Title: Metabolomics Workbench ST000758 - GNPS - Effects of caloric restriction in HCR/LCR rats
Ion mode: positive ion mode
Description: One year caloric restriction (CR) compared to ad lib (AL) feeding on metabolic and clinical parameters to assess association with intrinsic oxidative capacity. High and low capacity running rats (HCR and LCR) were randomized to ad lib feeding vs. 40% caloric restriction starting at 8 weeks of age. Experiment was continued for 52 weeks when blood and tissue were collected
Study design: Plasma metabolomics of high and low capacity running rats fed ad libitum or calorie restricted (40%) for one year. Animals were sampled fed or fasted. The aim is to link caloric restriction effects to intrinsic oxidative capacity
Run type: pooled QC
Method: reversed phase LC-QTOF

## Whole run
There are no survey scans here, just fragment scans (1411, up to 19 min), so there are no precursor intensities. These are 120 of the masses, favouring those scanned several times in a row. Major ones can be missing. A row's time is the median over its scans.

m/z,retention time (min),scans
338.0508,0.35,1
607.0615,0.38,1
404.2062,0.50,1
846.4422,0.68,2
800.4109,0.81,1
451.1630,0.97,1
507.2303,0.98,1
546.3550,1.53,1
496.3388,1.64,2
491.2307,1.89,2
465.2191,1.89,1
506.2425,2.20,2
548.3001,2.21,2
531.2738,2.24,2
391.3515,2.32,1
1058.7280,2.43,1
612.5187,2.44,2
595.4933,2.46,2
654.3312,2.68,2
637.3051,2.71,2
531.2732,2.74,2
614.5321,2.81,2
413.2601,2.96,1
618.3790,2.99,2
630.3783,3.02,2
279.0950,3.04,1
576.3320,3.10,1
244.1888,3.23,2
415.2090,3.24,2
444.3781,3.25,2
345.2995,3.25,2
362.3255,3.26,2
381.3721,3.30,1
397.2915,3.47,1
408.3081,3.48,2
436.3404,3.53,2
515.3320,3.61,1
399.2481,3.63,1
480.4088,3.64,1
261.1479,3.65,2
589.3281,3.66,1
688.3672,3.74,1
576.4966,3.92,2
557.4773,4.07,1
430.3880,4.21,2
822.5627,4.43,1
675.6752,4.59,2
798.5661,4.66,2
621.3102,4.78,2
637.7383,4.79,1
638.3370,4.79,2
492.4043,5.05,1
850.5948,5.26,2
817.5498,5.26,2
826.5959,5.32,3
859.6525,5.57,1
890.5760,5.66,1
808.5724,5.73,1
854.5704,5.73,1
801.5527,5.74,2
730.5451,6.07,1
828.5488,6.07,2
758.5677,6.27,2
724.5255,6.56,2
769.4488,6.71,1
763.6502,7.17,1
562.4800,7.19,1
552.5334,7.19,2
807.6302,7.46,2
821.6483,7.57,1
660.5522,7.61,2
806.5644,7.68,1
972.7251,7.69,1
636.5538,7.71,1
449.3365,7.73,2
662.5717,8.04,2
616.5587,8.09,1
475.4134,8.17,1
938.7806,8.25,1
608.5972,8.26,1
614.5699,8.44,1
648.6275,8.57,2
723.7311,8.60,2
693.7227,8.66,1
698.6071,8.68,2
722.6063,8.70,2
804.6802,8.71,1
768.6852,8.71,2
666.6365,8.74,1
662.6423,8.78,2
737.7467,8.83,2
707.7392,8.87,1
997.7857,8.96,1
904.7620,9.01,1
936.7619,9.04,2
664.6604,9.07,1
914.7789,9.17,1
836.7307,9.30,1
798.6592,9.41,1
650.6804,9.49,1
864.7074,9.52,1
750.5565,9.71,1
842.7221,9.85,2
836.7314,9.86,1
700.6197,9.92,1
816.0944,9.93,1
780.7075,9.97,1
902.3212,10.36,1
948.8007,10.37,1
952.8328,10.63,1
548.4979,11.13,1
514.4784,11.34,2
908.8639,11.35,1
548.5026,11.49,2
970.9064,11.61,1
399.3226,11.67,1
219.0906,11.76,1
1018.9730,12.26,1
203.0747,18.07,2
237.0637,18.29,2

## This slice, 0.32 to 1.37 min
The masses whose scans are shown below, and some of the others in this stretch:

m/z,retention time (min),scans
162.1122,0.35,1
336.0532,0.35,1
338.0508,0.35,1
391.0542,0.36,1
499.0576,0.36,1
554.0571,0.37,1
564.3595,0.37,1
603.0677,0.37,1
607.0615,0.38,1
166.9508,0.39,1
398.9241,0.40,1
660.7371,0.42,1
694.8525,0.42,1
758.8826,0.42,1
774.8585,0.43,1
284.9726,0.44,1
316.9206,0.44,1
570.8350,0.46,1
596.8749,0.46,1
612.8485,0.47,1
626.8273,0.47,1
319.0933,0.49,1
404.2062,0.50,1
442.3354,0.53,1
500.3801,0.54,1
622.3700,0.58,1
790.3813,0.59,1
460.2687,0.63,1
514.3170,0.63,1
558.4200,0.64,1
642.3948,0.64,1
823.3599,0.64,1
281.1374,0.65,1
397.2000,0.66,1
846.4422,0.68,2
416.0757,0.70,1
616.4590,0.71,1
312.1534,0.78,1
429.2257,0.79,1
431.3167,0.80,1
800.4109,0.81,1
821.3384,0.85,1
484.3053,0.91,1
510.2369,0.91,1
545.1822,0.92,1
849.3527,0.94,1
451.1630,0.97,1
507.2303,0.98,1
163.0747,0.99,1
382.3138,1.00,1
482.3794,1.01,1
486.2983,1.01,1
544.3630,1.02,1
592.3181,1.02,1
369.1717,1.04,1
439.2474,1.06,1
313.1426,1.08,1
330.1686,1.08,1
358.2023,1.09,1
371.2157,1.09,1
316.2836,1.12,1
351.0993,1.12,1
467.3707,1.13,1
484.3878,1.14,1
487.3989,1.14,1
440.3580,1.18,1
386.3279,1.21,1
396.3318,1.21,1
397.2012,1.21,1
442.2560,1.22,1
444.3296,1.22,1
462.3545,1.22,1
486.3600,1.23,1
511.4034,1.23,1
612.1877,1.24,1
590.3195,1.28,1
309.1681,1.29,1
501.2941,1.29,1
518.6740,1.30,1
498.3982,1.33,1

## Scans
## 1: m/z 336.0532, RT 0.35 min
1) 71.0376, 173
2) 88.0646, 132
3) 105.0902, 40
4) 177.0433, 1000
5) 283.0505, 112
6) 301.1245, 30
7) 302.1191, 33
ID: Likely metal adduct ion.

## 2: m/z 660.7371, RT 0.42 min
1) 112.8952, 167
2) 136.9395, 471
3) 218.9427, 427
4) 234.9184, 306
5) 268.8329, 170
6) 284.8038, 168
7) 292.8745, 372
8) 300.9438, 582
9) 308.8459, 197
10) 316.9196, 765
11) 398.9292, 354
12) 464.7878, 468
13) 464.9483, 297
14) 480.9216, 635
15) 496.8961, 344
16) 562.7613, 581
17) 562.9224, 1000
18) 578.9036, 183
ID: Likely inorganic or metal-containing ion.

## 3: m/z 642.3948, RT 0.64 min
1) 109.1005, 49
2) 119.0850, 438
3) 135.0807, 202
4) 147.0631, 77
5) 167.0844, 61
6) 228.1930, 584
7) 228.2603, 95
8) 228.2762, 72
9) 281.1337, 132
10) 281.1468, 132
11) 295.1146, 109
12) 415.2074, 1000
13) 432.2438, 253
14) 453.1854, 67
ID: Low-mass fragments fit 135.0807 C9H11O+, 119.0850 C9H11+.

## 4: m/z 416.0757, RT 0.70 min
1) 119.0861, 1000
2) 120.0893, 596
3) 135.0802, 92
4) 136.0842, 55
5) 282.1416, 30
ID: Candidate ion formulas, none certain: C15H18N3O9S+, score 0.69. If right, neutral C15H17N3O9S, [M+H]+. Assuming C15H18N3O9S+: fragment formulas: 135.0802 C9H11O+, 119.0861 C9H11+.

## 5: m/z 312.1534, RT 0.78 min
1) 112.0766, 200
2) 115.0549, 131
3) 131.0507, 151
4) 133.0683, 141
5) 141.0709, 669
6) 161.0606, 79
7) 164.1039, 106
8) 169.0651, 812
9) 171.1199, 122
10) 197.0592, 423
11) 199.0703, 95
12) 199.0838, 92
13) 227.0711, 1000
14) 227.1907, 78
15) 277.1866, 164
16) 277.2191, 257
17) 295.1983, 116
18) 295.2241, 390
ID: Low-mass fragments fit 141.0709 C11H9+, 115.0549 C9H7+, 112.0766 C6H10NO+.

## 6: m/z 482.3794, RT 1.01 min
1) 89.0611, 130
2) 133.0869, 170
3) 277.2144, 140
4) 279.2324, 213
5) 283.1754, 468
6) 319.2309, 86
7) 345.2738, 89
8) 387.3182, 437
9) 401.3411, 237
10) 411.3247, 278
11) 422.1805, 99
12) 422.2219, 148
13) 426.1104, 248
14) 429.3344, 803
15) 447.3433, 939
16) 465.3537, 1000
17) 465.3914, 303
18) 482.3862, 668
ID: Mass differences fit NH3 to 465.3537, H2O + NH3 to 447.3433. Low-mass fragments fit 133.0869 C6H13O3+. Often a marker: 133.0869 (polyethylene glycol unit); isomers are possible.

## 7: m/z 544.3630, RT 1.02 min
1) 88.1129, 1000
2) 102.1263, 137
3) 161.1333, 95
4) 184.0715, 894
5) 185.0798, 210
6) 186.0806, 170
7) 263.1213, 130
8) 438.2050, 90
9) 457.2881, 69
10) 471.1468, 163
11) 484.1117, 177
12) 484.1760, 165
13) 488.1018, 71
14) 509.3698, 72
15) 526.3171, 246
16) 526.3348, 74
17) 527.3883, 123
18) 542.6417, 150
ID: Low-mass fragments fit 161.1333 C12H17+, 88.1129 C5H14N+.

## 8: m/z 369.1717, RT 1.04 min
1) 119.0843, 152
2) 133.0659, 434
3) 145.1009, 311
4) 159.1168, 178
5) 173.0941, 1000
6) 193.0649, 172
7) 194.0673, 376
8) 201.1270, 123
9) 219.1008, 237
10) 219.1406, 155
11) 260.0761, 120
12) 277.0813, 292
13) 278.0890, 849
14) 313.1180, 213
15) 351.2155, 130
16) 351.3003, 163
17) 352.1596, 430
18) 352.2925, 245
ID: Tentative composition C22H25O5+. A better scan would help confirm this.

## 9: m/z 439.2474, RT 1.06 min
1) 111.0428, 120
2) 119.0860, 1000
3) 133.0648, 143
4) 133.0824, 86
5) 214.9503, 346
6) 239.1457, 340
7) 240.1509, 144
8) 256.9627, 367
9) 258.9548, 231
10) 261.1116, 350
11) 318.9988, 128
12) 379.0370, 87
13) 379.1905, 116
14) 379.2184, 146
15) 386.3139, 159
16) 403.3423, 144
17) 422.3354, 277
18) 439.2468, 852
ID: Tentative composition C27H35O5+.

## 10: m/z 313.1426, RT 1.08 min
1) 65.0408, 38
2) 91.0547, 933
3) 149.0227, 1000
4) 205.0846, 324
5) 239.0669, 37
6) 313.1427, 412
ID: Fragment formulas: 149.0227 C8H5O3+, 91.0547 C7H7+. Likely Benzyl butyl phthalate, CCCCOC(=O)c1ccccc1C(=O)OCc1ccccc1 or a close isomer (C19H20O4, [M+H]+).
Possible structures for C19H20O4 [M+H]+ (probability):
- Benzyl butyl phthalate, CCCCOC(=O)c1ccccc1C(=O)OCc1ccccc1: 45%
- not listed: 55%

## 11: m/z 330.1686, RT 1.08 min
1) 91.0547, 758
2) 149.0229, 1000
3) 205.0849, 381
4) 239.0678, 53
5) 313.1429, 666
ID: [M+NH4]+ of C19H20O4: Benzyl butyl phthalate, CCCCOC(=O)c1ccccc1C(=O)OCc1ccccc1, or an isomer much like it. Likely class: Benzene and substituted derivatives.

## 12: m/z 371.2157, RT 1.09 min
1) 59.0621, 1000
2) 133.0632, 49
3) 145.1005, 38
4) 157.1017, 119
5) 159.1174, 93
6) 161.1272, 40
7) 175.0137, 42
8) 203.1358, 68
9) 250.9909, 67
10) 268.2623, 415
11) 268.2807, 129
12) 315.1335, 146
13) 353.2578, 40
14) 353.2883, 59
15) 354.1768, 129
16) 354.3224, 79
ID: Low-mass fragments fit 159.1174 C12H15+, 157.1017 C12H13+.

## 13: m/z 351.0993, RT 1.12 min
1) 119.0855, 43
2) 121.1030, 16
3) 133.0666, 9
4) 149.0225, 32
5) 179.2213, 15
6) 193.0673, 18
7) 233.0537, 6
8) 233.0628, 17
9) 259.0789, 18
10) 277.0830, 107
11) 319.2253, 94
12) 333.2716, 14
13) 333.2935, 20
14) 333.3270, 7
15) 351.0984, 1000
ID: Elutes with scan 11, and together they fit one molecule, C19H20O4, as [M+NH4]+ there and [M+K]+ here. The ion is then C19H20KO4+.

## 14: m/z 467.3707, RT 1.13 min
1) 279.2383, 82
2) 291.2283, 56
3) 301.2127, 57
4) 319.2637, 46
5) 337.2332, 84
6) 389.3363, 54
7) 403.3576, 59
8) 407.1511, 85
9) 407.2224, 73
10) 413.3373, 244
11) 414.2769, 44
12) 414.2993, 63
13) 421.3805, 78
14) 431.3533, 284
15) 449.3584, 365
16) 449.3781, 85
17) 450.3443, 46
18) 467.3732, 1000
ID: Tentative composition C28H51O5+. A better scan would help confirm this.

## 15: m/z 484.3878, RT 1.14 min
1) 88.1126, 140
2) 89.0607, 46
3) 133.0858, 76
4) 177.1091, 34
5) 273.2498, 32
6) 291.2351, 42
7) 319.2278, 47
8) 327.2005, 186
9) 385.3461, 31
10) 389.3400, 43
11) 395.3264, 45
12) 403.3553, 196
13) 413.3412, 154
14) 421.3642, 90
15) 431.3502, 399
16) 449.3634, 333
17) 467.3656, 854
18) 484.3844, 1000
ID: Low-mass fragments fit 89.0607 C4H9O2+, 88.1126 C5H14N+.

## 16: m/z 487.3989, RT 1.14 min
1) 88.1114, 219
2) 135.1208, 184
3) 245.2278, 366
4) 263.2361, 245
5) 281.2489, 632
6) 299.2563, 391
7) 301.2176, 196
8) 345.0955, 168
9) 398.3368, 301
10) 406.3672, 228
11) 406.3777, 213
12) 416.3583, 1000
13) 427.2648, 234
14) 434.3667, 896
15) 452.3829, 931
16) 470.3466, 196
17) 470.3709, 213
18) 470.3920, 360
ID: Mass differences fit NH3 to 470.3709. Low-mass fragments fit 88.1114 C5H14N+.

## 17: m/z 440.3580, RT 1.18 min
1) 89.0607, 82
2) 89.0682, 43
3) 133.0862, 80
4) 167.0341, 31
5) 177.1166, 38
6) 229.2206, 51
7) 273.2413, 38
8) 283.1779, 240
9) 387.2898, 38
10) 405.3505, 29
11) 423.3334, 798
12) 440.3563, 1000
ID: Mass differences fit NH3 to 423.3334. Likely formula C22H46O7 ([M+NH4]+, ion C22H50NO7+). Likely class: Organooxygen compounds. A better scan would help confirm this.
Possible structures for C22H46O7 [M+NH4]+ (probability):
- CCCCCCCCCCOCCOCCOCCOCCOCCOCCO: 43%
- CC(C)CCCCCCCOCCOCCOCCOCCOCCOCCO: 5%
- CCC(C)CCCCCCOCCOCCOCCOCCOCCOCCO (in silico): 3%
- not listed: 49%

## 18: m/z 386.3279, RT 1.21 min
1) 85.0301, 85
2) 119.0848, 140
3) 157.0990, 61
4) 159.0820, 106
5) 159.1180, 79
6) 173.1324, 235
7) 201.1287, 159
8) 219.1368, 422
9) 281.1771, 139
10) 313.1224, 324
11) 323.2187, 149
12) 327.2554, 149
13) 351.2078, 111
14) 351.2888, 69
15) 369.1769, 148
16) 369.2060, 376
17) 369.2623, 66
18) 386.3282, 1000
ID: Mass differences fit C3H9N to 327.2554. Low-mass fragments fit 173.1324 C13H17+, 119.0848 C9H11+.

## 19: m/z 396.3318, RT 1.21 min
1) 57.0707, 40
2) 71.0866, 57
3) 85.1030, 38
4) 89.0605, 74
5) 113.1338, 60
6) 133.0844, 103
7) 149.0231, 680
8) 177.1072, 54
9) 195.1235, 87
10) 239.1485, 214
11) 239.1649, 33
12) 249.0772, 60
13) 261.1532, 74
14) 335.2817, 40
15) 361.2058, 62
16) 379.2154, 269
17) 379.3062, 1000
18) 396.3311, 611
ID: Mass differences fit NH3 to 379.3062. Low-mass fragments fit 89.0605 C4H9O2+.

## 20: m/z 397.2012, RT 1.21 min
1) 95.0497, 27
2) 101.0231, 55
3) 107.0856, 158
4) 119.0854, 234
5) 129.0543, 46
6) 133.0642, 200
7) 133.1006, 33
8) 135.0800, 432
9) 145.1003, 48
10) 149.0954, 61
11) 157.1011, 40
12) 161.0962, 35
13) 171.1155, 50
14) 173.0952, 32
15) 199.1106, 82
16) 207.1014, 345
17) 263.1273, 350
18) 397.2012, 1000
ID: Fragment formulas: 263.1273 C15H19O4+, 207.1014 C12H15O3+, 135.0800 C9H11O+. Tentative composition C24H29O5+.
Possible structures for C24H30O6 [M+H-H2O]+ (probability):
- Dimethyldibenzylidene sorbitol, Cc1ccc(C2OC3COC(c4ccc(C)c(C)c4)OC3C(C(O)CO)O2)cc1C: 10%
- Cc1cc(C)cc(C2OC3COC(c4cc(C)cc(C)c4)OC3C(C(O)CO)O2)c1: 3%
- not listed: 87%

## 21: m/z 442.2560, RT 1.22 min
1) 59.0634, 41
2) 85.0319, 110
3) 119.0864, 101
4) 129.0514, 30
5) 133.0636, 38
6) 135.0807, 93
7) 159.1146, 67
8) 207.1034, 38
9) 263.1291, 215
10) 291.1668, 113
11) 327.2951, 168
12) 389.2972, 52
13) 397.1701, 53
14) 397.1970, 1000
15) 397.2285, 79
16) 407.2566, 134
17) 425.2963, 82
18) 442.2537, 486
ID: Mass differences fit C2H7N to 397.1970. Low-mass fragments fit 135.0807 C9H11O+, 119.0864 C9H11+.

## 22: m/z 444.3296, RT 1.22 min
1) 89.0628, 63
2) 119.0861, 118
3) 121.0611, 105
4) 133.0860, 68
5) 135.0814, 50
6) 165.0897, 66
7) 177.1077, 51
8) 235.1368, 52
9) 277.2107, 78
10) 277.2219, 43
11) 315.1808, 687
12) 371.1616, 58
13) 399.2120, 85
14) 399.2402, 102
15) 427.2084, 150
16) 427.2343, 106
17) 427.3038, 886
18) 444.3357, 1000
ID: Mass differences fit NH3 to 427.3038. Low-mass fragments fit 135.0814 C9H11O+, 119.0861 C9H11+.

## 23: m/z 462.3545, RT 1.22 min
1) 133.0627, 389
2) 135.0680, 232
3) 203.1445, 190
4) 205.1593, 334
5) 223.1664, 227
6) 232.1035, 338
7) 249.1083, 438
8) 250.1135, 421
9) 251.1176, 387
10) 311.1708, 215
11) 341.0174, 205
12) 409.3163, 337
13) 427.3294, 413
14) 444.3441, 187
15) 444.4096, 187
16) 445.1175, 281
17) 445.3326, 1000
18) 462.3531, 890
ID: Mass differences fit H2O to 444.3441.

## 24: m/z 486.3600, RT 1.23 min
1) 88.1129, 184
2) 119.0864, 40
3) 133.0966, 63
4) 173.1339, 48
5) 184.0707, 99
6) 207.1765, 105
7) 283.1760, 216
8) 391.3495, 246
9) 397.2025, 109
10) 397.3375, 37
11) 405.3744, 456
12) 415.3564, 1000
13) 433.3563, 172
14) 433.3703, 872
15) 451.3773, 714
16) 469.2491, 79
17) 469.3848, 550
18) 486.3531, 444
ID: Low-mass fragments fit 133.0966 C5H13N2O2+, 88.1129 C5H14N+.

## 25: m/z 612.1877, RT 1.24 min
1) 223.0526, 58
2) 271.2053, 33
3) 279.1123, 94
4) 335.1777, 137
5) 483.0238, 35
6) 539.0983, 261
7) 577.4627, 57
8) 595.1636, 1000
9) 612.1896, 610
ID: Mass differences fit NH3 to 595.1636. Candidate ion formulas, none certain: C23H38N3O12S2+, score 0.09.

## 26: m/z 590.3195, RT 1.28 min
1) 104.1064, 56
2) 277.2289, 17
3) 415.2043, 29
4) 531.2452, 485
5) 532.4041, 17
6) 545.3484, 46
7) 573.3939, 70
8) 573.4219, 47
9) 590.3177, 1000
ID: Mass differences fit C3H9N to 531.2452. Assigned ions: 531.2452 C27H41NaO7P+, 104.1064 C5H14NO+. Likely the lipid LPC 22:6 (C30H50NO7P, [M+Na]+).

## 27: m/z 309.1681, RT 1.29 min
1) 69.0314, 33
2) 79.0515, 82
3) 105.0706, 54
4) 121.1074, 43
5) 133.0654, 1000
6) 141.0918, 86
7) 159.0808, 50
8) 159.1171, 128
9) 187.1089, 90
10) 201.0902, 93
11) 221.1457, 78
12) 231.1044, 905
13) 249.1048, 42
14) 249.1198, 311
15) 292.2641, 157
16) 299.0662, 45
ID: Tentative composition C17H25O5+. A better scan would help confirm this.

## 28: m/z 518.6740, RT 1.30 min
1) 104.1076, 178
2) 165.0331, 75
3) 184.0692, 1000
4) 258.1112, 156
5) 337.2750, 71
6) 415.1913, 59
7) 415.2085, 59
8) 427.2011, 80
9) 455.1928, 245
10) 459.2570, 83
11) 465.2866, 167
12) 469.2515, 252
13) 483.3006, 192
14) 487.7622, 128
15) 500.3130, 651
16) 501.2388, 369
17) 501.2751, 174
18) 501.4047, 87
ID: Low-mass fragments fit 104.1076 C5H14NO+. Often a marker: 104.1076 (choline); isomers are possible.

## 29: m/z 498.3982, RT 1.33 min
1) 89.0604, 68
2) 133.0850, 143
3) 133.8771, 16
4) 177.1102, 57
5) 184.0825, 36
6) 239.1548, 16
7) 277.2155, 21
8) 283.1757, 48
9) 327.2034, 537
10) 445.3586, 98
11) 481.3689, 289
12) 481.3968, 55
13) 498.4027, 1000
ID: Likely formula C25H52O8 ([M+NH4]+, ion C25H56NO8+). Likely class: Organooxygen compounds. A better scan would help confirm this.

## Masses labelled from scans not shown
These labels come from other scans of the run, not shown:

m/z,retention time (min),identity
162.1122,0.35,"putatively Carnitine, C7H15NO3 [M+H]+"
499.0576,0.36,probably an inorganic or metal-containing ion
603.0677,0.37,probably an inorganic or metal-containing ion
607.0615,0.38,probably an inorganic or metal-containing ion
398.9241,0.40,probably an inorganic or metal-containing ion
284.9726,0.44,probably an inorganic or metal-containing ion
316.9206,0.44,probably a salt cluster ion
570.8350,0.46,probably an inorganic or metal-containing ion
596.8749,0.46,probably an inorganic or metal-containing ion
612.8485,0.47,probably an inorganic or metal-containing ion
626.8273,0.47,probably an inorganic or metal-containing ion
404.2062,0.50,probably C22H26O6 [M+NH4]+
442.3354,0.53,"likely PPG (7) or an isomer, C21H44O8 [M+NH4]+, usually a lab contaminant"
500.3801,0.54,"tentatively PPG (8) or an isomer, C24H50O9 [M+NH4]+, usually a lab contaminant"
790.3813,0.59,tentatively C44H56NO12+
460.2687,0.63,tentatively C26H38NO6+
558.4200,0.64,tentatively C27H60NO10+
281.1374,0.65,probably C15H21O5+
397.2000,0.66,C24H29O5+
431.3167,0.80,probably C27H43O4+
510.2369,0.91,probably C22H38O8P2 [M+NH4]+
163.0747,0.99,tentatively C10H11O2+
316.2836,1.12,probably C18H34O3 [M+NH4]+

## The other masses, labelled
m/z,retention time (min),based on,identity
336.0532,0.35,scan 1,probably a metal adduct ion
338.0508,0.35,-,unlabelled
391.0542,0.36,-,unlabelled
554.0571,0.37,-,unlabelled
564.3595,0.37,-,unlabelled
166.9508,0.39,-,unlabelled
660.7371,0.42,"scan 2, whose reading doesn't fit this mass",unlabelled
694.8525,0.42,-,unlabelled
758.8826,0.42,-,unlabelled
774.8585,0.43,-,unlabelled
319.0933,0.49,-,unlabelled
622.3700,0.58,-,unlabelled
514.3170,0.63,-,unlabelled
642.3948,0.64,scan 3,unlabelled
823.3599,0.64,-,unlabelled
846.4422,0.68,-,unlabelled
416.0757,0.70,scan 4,unlabelled
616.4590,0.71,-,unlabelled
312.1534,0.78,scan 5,unlabelled
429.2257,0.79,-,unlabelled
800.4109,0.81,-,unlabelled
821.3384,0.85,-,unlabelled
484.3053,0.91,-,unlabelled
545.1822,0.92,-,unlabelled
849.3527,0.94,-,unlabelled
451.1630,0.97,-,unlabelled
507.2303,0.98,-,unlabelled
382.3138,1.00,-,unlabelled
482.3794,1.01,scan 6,unlabelled
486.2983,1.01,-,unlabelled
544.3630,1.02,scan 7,unlabelled
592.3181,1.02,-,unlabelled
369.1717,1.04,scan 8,tentatively C22H25O5+
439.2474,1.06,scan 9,tentatively C27H35O5+
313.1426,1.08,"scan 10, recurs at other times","likely Benzyl butyl phthalate or an isomer, C19H20O4 [M+H]+, usually a lab contaminant (perhaps background, or a peak's tail)"
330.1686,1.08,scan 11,"Benzyl butyl phthalate or an isomer, C19H20O4 [M+NH4]+, usually a lab contaminant"
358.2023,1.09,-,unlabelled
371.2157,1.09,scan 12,unlabelled
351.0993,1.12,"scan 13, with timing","probably [M+K]+ of the molecule that gives 330.1686 (Benzyl butyl phthalate or an isomer), usually a lab contaminant"
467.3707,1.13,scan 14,tentatively C28H51O5+
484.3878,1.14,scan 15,unlabelled
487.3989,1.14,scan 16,unlabelled
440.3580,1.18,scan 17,probably C22H46O7 [M+NH4]+
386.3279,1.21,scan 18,unlabelled
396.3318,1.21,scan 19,unlabelled
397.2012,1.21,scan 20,tentatively C24H29O5+
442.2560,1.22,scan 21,unlabelled
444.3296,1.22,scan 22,unlabelled
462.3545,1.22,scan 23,unlabelled
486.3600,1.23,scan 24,unlabelled
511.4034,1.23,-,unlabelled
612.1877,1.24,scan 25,unlabelled
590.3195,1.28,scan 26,"likely LPC 22:6, C30H50NO7P [M+Na]+"
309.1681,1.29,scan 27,tentatively C17H25O5+
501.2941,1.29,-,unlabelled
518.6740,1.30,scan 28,unlabelled
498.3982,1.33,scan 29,probably C25H52O8 [M+NH4]+

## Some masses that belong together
- At 1.08 min, 2 masses probably come from one molecule, Benzyl butyl phthalate or an isomer (C19H20O4), usually a lab contaminant: 330.1686 [M+NH4]+ and 351.0993 [M+K]+.